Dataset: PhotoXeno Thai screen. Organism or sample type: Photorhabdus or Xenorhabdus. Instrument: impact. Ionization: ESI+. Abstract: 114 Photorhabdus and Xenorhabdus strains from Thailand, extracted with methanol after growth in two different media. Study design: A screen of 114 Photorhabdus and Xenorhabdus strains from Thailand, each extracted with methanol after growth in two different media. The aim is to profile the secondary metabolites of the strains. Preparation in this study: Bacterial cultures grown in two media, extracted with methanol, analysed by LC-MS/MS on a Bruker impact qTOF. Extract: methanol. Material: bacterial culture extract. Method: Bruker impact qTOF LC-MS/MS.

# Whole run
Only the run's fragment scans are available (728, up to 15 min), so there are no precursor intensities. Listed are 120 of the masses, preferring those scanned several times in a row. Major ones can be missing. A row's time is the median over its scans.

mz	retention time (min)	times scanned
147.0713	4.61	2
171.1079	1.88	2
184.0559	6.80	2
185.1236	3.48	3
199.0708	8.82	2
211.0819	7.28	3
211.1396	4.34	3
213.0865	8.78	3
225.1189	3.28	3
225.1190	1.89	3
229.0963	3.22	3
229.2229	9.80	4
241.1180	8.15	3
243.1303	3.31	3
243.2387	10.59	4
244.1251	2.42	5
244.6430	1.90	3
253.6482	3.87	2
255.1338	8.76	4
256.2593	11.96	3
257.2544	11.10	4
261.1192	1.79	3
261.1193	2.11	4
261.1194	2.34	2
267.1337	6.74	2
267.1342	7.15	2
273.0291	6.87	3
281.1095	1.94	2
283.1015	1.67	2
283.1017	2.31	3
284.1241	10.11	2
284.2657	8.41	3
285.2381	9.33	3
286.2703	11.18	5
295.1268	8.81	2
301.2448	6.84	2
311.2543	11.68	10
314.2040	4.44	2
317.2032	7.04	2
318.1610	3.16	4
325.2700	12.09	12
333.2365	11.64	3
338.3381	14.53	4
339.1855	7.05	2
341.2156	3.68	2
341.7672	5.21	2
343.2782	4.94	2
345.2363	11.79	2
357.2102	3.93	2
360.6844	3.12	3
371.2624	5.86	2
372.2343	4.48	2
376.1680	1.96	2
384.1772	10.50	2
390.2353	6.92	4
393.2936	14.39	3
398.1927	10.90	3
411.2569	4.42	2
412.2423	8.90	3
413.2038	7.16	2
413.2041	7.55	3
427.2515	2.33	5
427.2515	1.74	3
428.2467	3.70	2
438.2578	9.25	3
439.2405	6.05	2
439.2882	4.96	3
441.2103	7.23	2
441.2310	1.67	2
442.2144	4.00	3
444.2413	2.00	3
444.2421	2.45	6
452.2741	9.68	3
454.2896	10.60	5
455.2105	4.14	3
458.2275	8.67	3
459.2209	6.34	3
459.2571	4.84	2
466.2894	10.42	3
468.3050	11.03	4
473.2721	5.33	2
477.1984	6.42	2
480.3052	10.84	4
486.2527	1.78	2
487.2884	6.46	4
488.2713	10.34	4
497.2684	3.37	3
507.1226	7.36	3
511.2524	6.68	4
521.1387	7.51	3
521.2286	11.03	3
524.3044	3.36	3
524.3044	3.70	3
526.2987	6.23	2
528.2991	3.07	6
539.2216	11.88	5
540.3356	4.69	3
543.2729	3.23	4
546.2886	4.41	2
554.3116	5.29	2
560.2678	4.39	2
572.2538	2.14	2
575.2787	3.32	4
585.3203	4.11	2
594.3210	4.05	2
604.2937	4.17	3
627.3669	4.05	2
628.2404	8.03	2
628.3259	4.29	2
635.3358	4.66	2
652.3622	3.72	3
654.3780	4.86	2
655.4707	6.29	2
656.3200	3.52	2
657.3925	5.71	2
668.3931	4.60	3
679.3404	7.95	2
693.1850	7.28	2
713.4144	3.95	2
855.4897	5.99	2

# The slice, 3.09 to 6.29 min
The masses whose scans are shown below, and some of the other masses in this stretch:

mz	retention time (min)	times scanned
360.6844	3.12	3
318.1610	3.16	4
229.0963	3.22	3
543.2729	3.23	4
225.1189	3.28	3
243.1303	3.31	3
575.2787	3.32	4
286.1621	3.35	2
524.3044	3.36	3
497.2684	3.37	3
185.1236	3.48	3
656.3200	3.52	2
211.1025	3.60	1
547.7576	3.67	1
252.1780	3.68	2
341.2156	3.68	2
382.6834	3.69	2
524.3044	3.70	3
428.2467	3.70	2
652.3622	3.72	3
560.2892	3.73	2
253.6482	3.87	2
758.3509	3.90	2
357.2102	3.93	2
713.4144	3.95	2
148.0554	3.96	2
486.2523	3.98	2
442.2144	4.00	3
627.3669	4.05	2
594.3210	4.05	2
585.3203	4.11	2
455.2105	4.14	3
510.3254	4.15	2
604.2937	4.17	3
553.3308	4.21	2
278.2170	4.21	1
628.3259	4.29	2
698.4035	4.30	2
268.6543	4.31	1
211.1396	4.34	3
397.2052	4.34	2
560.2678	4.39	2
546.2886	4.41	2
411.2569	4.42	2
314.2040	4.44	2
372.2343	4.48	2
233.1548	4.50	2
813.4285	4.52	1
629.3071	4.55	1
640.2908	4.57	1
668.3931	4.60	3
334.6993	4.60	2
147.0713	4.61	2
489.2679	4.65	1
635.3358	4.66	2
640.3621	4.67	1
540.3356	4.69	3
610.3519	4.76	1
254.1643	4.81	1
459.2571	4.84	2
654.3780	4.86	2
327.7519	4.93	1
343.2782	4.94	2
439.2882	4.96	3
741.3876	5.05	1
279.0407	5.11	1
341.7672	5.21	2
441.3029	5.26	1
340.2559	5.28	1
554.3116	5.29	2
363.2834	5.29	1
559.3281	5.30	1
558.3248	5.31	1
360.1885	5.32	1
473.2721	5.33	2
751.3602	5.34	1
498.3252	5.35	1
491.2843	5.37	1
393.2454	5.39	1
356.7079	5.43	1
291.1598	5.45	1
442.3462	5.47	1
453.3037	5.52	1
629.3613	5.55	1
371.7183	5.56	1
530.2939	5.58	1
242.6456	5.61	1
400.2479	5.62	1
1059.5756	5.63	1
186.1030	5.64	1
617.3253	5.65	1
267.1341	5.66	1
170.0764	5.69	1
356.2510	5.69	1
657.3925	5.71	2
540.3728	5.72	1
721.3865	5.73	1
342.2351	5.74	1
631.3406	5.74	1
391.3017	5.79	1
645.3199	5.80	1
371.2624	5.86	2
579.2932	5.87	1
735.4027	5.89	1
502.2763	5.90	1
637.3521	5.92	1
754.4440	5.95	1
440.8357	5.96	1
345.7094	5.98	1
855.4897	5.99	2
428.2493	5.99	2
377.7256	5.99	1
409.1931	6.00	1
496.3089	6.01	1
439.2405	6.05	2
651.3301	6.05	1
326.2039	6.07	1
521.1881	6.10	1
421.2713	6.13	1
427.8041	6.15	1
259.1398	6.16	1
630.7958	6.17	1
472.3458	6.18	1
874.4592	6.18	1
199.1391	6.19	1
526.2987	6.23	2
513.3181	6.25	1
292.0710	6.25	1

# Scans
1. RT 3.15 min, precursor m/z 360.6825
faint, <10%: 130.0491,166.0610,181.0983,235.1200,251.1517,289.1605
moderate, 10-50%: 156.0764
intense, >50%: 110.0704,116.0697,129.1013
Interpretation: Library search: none. No confident formula. Fragments with one fitting formula: 116.0697 C5H10NO2+.

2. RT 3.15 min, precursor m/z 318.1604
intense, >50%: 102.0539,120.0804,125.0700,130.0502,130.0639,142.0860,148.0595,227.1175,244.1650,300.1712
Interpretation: Ion formula probably C13H24N3O6+. Estimated probability 0.52.
Peaks: 102.0539 C4H8NO2+; 125.0700 C6H9N2O+; 130.0502 C5H8NO3+; 130.0639 C9H8N+; 142.0860 C7H12NO2+; 148.0595 C5H10NO4+; 244.1650 C11H22N3O3+ (loss of C2H2O3)

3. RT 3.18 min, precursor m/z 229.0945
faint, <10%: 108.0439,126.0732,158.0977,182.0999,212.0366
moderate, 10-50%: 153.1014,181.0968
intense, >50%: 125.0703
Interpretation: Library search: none. Ranked ion formulas (unconfirmed): C13H13N2O2+ 0.30.

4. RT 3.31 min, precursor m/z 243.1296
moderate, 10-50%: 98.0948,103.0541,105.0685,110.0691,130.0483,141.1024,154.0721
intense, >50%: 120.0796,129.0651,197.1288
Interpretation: Likely formula C11H18N2O4 ([M+H]+, ion C11H19N2O4+). A better scan would help confirm this. Estimated probability 0.85.
Peaks: 98.0948 C6H12N+; 103.0541 C8H7+; 105.0685 C8H9+; 129.0651 C5H9N2O2+; 130.0483 C5H8NO3+; 141.1024 C7H13N2O+; 197.1288 C10H17N2O2+ (loss of CH2O2)

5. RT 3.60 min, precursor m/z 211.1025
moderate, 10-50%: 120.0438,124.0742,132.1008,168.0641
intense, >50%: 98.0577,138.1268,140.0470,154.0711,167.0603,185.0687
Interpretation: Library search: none. No confident formula.

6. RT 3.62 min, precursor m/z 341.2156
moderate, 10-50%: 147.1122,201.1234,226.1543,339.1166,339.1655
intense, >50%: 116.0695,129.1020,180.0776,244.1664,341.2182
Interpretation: Likely formula C16H28N4O4 ([M+H]+, ion C16H29N4O4+). Estimated probability 0.92.
Structure candidates for C16H28N4O4 [M+H]+, most likely first: Pro-Lys-Pro, NCCCCC(NC(=O)C1CCCN1)C(=O)N1CCCC1C(=O)O, p=0.44; prolylprolyllysine, NCCCCC(NC(=O)C1CCCN1C(=O)C1CCCN1)C(=O)O, p=0.05; something else, p=0.51
Peaks: 116.0695 C5H10NO2+; 129.1020 C6H13N2O+; 147.1122 C6H15N2O2+; 201.1234 C9H17N2O3+; 226.1543 C11H20N3O2+; 341.2182 C16H29N4O4+ precursor

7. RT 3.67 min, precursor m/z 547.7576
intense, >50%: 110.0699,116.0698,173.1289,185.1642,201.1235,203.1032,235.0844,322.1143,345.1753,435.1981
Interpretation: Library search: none. No confident formula. Fragments with one fitting formula: 116.0698 C5H10NO2+.

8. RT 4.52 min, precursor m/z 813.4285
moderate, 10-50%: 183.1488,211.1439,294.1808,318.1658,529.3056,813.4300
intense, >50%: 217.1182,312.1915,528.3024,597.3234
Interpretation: Likely formula C36H60N8O13 ([M+H]+, ion C36H61N8O13+). Estimated probability 0.93.
Peaks: 183.1488 C10H19N2O+; 211.1439 C11H19N2O2+; 813.4300 C36H61N8O13+ precursor

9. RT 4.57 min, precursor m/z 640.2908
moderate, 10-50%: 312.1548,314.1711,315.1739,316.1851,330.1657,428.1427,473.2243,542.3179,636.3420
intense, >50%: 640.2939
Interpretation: The ion is C30H43N5NaO9+. Another ion of the same compound would help confirm this. Estimated probability 0.92.

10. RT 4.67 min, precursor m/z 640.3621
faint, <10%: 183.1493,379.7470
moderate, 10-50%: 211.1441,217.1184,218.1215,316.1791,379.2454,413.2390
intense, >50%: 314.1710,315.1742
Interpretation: Likely formula C29H49N7O9 ([M+H]+, ion C29H50N7O9+). Estimated probability 0.92. Likely class: Polypeptides.
Peaks: 183.1493 C10H19N2O+; 211.1441 C11H19N2O2+

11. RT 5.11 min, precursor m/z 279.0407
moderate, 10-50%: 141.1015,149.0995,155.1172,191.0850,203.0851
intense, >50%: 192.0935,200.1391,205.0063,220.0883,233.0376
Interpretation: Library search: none. No confident formula. Mass differences fit CH2O2 to 233.0376.

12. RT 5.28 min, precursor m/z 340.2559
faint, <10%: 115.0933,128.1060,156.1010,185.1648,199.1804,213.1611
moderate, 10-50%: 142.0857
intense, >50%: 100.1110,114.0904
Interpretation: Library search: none. Ranked ion formulas (unconfirmed): C18H34N3O3+ 0.24. Fragments with one fitting formula: 100.1110 C6H14N+.

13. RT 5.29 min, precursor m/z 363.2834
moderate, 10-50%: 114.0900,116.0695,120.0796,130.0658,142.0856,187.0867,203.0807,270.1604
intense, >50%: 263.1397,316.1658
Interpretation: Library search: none. No confident formula. Fragments with one fitting formula: 116.0695 C5H10NO2+.

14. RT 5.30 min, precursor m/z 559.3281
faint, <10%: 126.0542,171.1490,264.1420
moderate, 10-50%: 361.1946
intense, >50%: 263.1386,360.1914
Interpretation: [M+H]+ of C29H43N5O6; probably CC(C)C(N)C(=O)NC(C(=O)N1CCCC1C(=O)N1CCCC1C(=O)NC(Cc1ccccc1)C(=O)O)C(C)C or a near isomer. Estimated probability 0.72. Likely class: Polypeptides. What was isolated is the M+1 isotope of that ion.

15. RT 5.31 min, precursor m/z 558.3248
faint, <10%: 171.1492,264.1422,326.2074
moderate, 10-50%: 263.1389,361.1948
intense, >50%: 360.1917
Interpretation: [M+H]+ of C29H43N5O6; probably CC(C)C(N)C(=O)NC(C(=O)N1CCCC1C(=O)N1CCCC1C(=O)NC(Cc1ccccc1)C(=O)O)C(C)C or a near isomer. Estimated probability 0.78. Likely class: Polypeptides.
Peaks: 171.1492 C9H19N2O+; 360.1917 C19H26N3O4+

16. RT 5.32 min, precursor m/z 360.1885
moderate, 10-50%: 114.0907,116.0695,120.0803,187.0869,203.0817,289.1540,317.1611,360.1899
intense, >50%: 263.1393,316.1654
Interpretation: Reads as metal adduct ion. Estimated probability 0.51.

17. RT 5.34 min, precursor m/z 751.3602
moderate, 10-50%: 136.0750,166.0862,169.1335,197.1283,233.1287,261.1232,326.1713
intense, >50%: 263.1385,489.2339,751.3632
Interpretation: [M+H]+ of C38H50N6O10; probably CC(C)C(NC(=O)C1CCCN1C(=O)C(N)Cc1ccc(O)cc1)C(=O)NC(CCC(=O)O)C(=O)N1CCCC1C(=O)NC(Cc1ccccc1)C(=O)O or a near isomer. Estimated probability 0.78. Likely class: Carboxylic acids and derivatives.
Peaks: 136.0750 C8H10NO+; 166.0862 C9H12NO2+; 169.1335 C9H17N2O+; 197.1283 C10H17N2O2+; 751.3632 C38H51N6O10+ precursor

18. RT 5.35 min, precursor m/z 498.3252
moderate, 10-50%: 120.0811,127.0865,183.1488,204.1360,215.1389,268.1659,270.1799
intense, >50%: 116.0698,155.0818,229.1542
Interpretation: Likely formula C24H43N5O6 ([M+H]+, ion C24H44N5O6+). Estimated probability 0.74.
Peaks: 116.0698 C5H10NO2+; 127.0865 C6H11N2O+; 155.0818 C7H11N2O2+; 183.1488 C10H19N2O+; 204.1360 C13H18NO+; 215.1389 C10H19N2O3+; 229.1542 C11H21N2O3+; 270.1799 C13H24N3O3+

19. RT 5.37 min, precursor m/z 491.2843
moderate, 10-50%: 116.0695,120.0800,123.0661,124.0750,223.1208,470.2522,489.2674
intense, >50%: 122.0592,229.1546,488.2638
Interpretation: The ion is C25H39N4O6+. Another ion of the same compound would help confirm this. Estimated probability 0.92.
Peaks: 116.0695 C5H10NO2+; 122.0592 C7H8NO+; 124.0750 C7H10NO+; 223.1208 C15H15N2+

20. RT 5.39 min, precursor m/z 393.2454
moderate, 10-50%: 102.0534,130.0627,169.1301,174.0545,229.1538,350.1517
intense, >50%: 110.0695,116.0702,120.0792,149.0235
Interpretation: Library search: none. No confident formula. Fragments with one fitting formula: 116.0702 C5H10NO2+, 102.0534 C4H8NO2+.

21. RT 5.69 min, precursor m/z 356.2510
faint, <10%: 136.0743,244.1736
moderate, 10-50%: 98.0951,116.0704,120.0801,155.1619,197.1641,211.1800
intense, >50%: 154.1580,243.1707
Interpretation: Ion formula probably C18H34N3O4+. Estimated probability 0.83. Likely class: Carboxylic acids and derivatives. A better scan would help confirm this.
Peaks: 98.0951 C6H12N+; 116.0704 C5H10NO2+; 136.0743 C8H10NO+; 154.1580 C10H20N+; 197.1641 C11H21N2O+; 211.1800 C12H23N2O+

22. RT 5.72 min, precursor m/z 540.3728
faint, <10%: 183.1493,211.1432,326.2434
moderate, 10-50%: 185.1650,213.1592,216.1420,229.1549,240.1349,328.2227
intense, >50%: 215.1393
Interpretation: Likely formula C27H49N5O6 ([M+H]+, ion C27H50N5O6+). Estimated probability 0.92.
Peaks: 183.1493 C10H19N2O+; 185.1650 C10H21N2O+; 211.1432 C11H19N2O2+; 213.1592 C11H21N2O2+; 326.2434 C17H32N3O3+; 328.2227 C16H30N3O4+

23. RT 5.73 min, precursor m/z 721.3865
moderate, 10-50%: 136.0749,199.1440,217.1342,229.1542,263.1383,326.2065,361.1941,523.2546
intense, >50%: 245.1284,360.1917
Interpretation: Likely formula C38H52N6O8 ([M+H]+, ion C38H53N6O8+). Estimated probability 0.99. Likely class: Polypeptides.
Peaks: 136.0749 C8H10NO+; 199.1440 C10H19N2O2+; 217.1342 C13H17N2O+; 229.1542 C11H21N2O3+; 263.1383 C14H19N2O3+; 523.2546 C28H35N4O6+

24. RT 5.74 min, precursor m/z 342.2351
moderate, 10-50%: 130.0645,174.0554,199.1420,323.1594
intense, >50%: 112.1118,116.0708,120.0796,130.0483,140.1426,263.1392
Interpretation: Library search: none. Ranked ion formulas (unconfirmed): C17H32N3O4+ 0.19. Fragments with one fitting formula: 140.1426 C9H18N+, 116.0708 C5H10NO2+, 112.1118 C7H14N+.

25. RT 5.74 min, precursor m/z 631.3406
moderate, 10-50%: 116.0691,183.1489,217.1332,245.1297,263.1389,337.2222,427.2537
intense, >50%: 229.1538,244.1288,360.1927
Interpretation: Likely formula C31H46N6O8 ([M+H]+, ion C31H47N6O8+). Estimated probability 0.90.
Peaks: 116.0691 C5H10NO2+; 183.1489 C10H19N2O+; 217.1332 C13H17N2O+; 229.1538 C11H21N2O3+; 244.1288 C10H18N3O4+

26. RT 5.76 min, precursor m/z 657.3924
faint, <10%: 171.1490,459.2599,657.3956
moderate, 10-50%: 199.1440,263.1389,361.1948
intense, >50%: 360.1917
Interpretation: [M+H]+ of C34H52N6O7; probably CC(C)C(N)C(=O)NC(C(=O)NC(C(=O)N1CCCC1C(=O)N1CCCC1C(=O)NC(Cc1ccccc1)C(=O)O)C(C)C)C(C)C or a near isomer. Estimated probability 0.72. Likely class: Polypeptides.
Peaks: 171.1490 C9H19N2O+; 199.1440 C10H19N2O2+; 459.2599 C24H35N4O5+; 657.3956 C34H53N6O7+ precursor

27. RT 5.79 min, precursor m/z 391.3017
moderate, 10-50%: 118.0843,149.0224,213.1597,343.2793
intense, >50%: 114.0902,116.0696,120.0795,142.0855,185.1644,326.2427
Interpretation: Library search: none. No confident formula. Fragments with one fitting formula: 118.0843 C5H12NO2+, 116.0696 C5H10NO2+.

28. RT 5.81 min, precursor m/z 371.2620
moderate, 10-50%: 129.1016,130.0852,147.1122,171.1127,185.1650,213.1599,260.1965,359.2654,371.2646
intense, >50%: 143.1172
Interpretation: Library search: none. Ranked ion formulas (unconfirmed): C18H35N4O4+ 0.10.

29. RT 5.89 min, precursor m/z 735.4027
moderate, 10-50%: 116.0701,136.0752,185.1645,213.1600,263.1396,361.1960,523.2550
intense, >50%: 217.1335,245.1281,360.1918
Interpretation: [M+H]+ of C39H54N6O8; a weak lead is CC(C)CC(N)C(=O)NC(C(=O)NC(Cc1ccc(O)cc1)C(=O)N1CCCC1C(=O)NC(Cc1ccccc1)C(=O)N1CCCC1C(=O)O)C(C)C or something close to it. Estimated probability 0.52. Likely class: Polypeptides.
Structure candidates for C39H54N6O8 [M+H]+, most likely first: CC(C)CC(N)C(=O)NC(C(=O)NC(Cc1ccc(O)cc1)C(=O)N1CCCC1C(=O)NC(Cc1ccccc1)C(=O)N1CCCC1C(=O)O)C(C)C, p=0.38; CCC(C)C(NC(=O)C(N)C(C)C)C(=O)NC(Cc1ccc(O)cc1)C(=O)N1CCCC1C(=O)NC(Cc1ccccc1)C(=O)N1CCCC1C(=O)O (in silico), p=0.03; something else, p=0.59
Peaks: 116.0701 C5H10NO2+; 136.0752 C8H10NO+; 185.1645 C10H21N2O+; 217.1335 C13H17N2O+; 523.2550 C28H35N4O6+

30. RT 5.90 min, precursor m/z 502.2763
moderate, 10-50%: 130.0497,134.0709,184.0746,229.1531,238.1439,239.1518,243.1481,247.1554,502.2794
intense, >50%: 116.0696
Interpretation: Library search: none. No confident formula. Fragments with one fitting formula: 116.0696 C5H10NO2+.

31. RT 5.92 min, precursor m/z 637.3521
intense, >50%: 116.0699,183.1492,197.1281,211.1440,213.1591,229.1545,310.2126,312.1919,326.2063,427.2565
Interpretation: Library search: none. No confident formula. Fragments with one fitting formula: 116.0699 C5H10NO2+.

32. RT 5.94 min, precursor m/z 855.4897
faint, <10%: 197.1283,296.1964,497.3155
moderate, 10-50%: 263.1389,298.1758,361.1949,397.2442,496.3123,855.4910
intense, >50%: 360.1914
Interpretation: [M+H]+ of C43H66N8O10; a weak lead is CC(C)C(NC(=O)C(NC(=O)C1CCCN1C(=O)C(N)C(C)O)C(C)C)C(=O)NC(C(=O)N1CCCC1C(=O)N1CCCC1C(=O)NC(Cc1ccccc1)C(=O)O)C(C)C or something close to it. Estimated probability 0.62. Likely class: Polypeptides.
Peaks: 197.1283 C10H17N2O2+; 855.4910 C43H67N8O10+ precursor

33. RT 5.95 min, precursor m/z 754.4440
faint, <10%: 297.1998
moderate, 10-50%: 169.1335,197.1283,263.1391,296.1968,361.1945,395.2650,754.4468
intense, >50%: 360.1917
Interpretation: Likely formula C39H59N7O8 ([M+H]+, ion C39H60N7O8+). Estimated probability 0.89. Likely class: Polypeptides.
Structure candidates for C39H59N7O8 [M+H]+, most likely first: CC(C)C(N)C(=O)N1CCCC1C(=O)NC(C(=O)NC(C(=O)N1CCCC1C(=O)N1CCCC1C(=O)NC(Cc1ccccc1)C(=O)O)C(C)C)C(C)C (in silico), p=0.12; something else, p=0.88
Peaks: 169.1335 C9H17N2O+; 197.1283 C10H17N2O2+; 754.4468 C39H60N7O8+ precursor

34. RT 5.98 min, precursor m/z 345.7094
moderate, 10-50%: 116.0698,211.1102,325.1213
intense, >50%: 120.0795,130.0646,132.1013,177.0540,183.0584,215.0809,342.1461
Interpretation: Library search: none. No confident formula. Fragments with one fitting formula: 116.0698 C5H10NO2+.

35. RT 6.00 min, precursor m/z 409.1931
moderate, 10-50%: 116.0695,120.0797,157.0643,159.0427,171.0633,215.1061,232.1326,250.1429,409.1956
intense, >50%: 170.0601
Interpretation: Likely formula C20H28N2O7 ([M+H]+, ion C20H29N2O7+). A better scan would help confirm this. Estimated probability 0.76.
Peaks: 116.0695 C5H10NO2+; 157.0643 C11H9O+; 159.0427 C10H7O2+; 170.0601 C11H8NO+; 215.1061 C14H15O2+; 232.1326 C14H18NO2+; 250.1429 C14H20NO3+; 409.1956 C20H29N2O7+ precursor

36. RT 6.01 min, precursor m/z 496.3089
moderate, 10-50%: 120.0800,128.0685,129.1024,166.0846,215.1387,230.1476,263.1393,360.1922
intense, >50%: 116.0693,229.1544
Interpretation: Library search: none. No confident formula. Fragments with one fitting formula: 116.0693 C5H10NO2+.

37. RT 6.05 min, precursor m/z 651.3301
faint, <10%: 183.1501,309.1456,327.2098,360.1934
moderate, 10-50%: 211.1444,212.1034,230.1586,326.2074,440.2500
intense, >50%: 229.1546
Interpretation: Likely formula C30H46N6O10 ([M+H]+, ion C30H47N6O10+). A better scan would help confirm this. Estimated probability 0.86.
Peaks: 183.1501 C10H19N2O+; 229.1546 C11H21N2O3+

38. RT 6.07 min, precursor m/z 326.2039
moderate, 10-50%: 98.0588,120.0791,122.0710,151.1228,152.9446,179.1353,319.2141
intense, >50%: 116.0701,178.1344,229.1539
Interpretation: Ion formula probably C16H28N3O4+. A better scan would help confirm this. Estimated probability 0.70.
Peaks: 98.0588 C5H8NO+; 116.0701 C5H10NO2+; 122.0710 C6H8N3+; 151.1228 C9H15N2+; 229.1539 C11H21N2O3+ (loss of C5H7NO)

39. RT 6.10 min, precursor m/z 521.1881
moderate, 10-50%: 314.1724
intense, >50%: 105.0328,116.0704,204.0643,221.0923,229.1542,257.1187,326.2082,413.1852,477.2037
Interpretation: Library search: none. No confident formula. Fragments with one fitting formula: 116.0704 C5H10NO2+.

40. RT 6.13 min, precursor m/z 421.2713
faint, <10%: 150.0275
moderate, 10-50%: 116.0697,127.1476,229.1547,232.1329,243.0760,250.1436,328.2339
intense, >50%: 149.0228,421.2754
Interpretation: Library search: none. No confident formula. Fragments with one fitting formula: 127.1476 C9H19+, 116.0697 C5H10NO2+.

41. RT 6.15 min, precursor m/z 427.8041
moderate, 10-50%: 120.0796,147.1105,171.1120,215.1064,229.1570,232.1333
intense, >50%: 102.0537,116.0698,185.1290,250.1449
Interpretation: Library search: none. No confident formula. Fragments with one fitting formula: 147.1105 C6H15N2O2+, 116.0698 C5H10NO2+, 102.0537 C4H8NO2+.

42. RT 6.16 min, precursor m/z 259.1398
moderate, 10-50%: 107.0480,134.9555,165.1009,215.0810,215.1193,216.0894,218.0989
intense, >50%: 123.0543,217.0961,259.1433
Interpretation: Tentatively lumizinone A, CC(C)Cc1ncc(Cc2ccc(O)cc2)[nH]c1=O (C15H18N2O2, [M+H]+). A better scan would help confirm this. Estimated probability 0.60.
Structure candidates for C15H18N2O2 [M+H]+, most likely first: lumizinone A, CC(C)Cc1ncc(Cc2ccc(O)cc2)[nH]c1=O, p=0.60; something else, p=0.40
Peaks: 107.0480 C7H7O+; 123.0543 C6H7N2O+; 165.1009 C9H13N2O+ (loss of C6H6O); 215.0810 C12H11N2O2+ (loss of C3H8); 217.0961 C12H13N2O2+ (loss of C3H6); 259.1433 C15H19N2O2+ precursor

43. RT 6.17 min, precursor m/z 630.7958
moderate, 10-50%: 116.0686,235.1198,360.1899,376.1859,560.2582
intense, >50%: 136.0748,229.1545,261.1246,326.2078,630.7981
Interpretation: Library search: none. No confident formula. Fragments with one fitting formula: 116.0686 C5H10NO2+.

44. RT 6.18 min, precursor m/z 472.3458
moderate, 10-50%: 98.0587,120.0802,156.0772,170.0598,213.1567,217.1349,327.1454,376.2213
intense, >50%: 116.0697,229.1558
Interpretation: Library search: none. No confident formula. Fragments with one fitting formula: 116.0697 C5H10NO2+.

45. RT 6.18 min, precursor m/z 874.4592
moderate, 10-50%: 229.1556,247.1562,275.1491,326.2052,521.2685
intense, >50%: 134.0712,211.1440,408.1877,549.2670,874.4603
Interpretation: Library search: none. No confident formula.

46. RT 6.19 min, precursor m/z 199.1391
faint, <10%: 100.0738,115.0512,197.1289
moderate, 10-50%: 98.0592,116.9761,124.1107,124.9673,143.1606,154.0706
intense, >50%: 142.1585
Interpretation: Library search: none. No confident formula.

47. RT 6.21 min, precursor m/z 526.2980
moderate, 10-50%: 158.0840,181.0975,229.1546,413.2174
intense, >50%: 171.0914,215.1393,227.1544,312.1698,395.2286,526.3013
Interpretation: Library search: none. No confident formula.

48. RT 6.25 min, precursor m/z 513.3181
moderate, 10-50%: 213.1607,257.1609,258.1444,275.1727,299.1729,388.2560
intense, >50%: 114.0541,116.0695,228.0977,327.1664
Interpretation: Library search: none. No confident formula. Fragments with one fitting formula: 116.0695 C5H10NO2+.

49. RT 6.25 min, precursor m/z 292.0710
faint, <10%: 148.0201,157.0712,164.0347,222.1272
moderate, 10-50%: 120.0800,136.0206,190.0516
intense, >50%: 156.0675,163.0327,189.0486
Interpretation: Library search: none. Ranked ion formulas (unconfirmed): C13H14N3O3S+ 0.11.

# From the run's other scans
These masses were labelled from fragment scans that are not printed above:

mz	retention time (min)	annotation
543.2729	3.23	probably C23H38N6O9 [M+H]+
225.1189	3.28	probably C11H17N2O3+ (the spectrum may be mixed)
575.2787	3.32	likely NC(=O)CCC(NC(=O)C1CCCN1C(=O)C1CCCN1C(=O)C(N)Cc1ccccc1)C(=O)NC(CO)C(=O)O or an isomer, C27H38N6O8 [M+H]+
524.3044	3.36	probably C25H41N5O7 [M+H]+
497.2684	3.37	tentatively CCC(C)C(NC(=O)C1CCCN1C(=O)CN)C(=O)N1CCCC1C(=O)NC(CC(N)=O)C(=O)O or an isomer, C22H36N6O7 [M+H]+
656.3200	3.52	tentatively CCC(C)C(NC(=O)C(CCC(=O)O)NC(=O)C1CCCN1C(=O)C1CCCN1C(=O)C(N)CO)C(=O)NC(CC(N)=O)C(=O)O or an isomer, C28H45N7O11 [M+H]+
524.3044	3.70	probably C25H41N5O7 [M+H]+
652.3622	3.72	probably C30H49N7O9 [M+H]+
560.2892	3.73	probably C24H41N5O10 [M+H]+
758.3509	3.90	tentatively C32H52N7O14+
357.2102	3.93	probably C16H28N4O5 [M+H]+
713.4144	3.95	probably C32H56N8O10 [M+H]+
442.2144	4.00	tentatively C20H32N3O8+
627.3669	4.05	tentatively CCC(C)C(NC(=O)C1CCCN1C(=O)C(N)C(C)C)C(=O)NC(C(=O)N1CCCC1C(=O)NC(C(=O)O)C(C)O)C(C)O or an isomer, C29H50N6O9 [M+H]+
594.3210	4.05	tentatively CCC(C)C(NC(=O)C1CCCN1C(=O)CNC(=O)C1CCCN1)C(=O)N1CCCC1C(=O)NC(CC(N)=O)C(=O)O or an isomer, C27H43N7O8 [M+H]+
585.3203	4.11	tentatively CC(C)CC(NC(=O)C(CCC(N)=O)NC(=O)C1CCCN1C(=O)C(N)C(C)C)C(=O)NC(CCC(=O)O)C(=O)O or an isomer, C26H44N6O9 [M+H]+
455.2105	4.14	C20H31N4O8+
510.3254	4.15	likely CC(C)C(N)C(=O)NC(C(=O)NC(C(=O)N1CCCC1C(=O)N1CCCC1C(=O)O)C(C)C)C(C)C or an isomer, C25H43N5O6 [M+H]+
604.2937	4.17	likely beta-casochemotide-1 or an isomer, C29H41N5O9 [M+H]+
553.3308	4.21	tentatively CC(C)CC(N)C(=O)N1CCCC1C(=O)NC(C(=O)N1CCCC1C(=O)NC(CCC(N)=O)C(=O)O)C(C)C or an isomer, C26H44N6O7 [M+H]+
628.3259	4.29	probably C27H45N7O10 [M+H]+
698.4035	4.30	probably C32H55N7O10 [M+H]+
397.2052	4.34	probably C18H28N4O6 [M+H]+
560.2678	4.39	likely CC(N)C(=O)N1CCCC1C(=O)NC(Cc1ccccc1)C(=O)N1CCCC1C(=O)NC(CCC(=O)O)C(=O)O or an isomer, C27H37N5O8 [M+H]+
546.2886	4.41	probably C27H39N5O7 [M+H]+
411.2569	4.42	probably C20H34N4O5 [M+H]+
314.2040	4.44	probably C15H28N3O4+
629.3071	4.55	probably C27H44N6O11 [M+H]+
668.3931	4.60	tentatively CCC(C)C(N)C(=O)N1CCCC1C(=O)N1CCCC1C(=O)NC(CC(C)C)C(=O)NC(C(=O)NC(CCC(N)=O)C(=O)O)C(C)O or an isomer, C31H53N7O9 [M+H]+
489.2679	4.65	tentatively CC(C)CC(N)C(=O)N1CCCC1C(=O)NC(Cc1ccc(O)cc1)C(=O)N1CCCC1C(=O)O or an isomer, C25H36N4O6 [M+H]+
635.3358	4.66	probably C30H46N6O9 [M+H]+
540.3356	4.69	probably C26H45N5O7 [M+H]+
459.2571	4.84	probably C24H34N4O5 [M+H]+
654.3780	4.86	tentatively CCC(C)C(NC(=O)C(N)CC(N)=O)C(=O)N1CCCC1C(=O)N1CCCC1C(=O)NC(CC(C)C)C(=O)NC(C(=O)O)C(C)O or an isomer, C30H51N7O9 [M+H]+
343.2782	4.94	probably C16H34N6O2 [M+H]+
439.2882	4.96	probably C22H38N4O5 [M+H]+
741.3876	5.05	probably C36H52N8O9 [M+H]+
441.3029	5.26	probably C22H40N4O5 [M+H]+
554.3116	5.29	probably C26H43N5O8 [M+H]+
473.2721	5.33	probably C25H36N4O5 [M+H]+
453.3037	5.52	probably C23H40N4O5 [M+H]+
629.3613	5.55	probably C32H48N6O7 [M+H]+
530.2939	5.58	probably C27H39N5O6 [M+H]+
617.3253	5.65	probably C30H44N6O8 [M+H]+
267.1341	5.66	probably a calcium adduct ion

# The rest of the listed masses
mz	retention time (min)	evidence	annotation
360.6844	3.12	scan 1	unassigned
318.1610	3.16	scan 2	tentatively C13H24N3O6+
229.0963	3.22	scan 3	unassigned
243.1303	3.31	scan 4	probably C11H18N2O4 [M+H]+
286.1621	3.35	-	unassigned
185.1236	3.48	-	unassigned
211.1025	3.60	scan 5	unassigned
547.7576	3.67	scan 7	unassigned
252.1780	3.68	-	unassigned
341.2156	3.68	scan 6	probably C16H28N4O4 [M+H]+
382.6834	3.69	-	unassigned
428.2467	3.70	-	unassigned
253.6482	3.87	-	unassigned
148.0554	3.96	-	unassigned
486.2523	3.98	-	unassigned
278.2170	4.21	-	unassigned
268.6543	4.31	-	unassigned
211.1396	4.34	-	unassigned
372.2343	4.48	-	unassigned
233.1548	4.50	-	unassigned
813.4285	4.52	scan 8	probably C36H60N8O13 [M+H]+
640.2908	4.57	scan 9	probably C30H43N5NaO9+
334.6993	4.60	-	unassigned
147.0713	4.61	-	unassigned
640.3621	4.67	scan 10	probably C29H49N7O9 [M+H]+
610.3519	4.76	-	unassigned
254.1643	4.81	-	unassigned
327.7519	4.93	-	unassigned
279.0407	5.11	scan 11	unassigned
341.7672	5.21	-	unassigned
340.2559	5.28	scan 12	unassigned
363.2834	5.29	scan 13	unassigned
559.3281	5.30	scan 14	perhaps an isotope peak of C29H44N5O6+
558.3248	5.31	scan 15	likely CC(C)C(N)C(=O)NC(C(=O)N1CCCC1C(=O)N1CCCC1C(=O)NC(Cc1ccccc1)C(=O)O)C(C)C or an isomer, C29H43N5O6 [M+H]+
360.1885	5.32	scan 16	probably a metal adduct ion
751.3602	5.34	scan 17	likely CC(C)C(NC(=O)C1CCCN1C(=O)C(N)Cc1ccc(O)cc1)C(=O)NC(CCC(=O)O)C(=O)N1CCCC1C(=O)NC(Cc1ccccc1)C(=O)O or an isomer, C38H50N6O10 [M+H]+
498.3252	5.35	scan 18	probably C24H43N5O6 [M+H]+
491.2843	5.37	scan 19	probably C25H39N4O6+
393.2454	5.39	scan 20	unassigned
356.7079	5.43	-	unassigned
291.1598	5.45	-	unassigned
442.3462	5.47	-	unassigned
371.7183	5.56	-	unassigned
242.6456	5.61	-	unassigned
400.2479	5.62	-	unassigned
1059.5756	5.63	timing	probably [2M+H]+ of the molecule that gives 530.2939 (C27H39N5O6)
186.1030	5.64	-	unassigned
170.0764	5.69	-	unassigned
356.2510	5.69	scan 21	tentatively C18H34N3O4+
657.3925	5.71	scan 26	likely CC(C)C(N)C(=O)NC(C(=O)NC(C(=O)N1CCCC1C(=O)N1CCCC1C(=O)NC(Cc1ccccc1)C(=O)O)C(C)C)C(C)C or an isomer, C34H52N6O7 [M+H]+
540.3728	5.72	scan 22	probably C27H49N5O6 [M+H]+
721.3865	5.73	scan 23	probably C38H52N6O8 [M+H]+
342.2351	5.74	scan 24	unassigned
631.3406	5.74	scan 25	probably C31H46N6O8 [M+H]+
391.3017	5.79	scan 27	unassigned
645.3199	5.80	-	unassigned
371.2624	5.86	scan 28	unassigned
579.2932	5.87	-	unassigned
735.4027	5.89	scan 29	tentatively CC(C)CC(N)C(=O)NC(C(=O)NC(Cc1ccc(O)cc1)C(=O)N1CCCC1C(=O)NC(Cc1ccccc1)C(=O)N1CCCC1C(=O)O)C(C)C or an isomer, C39H54N6O8 [M+H]+
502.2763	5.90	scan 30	unassigned
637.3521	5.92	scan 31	unassigned
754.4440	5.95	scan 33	probably C39H59N7O8 [M+H]+
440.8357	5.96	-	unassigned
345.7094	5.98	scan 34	unassigned
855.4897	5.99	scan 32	tentatively CC(C)C(NC(=O)C(NC(=O)C1CCCN1C(=O)C(N)C(C)O)C(C)C)C(=O)NC(C(=O)N1CCCC1C(=O)N1CCCC1C(=O)NC(Cc1ccccc1)C(=O)O)C(C)C or an isomer, C43H66N8O10 [M+H]+
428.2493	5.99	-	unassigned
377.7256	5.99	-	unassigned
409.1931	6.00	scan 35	probably C20H28N2O7 [M+H]+
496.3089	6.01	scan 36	unassigned
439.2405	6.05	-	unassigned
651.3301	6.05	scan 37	probably C30H46N6O10 [M+H]+
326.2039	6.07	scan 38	tentatively C16H28N3O4+
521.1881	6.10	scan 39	unassigned
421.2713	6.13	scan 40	unassigned
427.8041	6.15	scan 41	unassigned
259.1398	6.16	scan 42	tentatively lumizinone A, C15H18N2O2 [M+H]+
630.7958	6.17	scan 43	unassigned
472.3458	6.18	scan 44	unassigned
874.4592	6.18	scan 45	unassigned
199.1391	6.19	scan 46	unassigned
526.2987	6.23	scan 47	unassigned
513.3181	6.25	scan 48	unassigned
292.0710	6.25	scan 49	unassigned

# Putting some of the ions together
- At 5.58 min, 2 masses probably come from one molecule, C27H39N5O6: 530.2939 [M+H]+ and 1059.5756 [2M+H]+.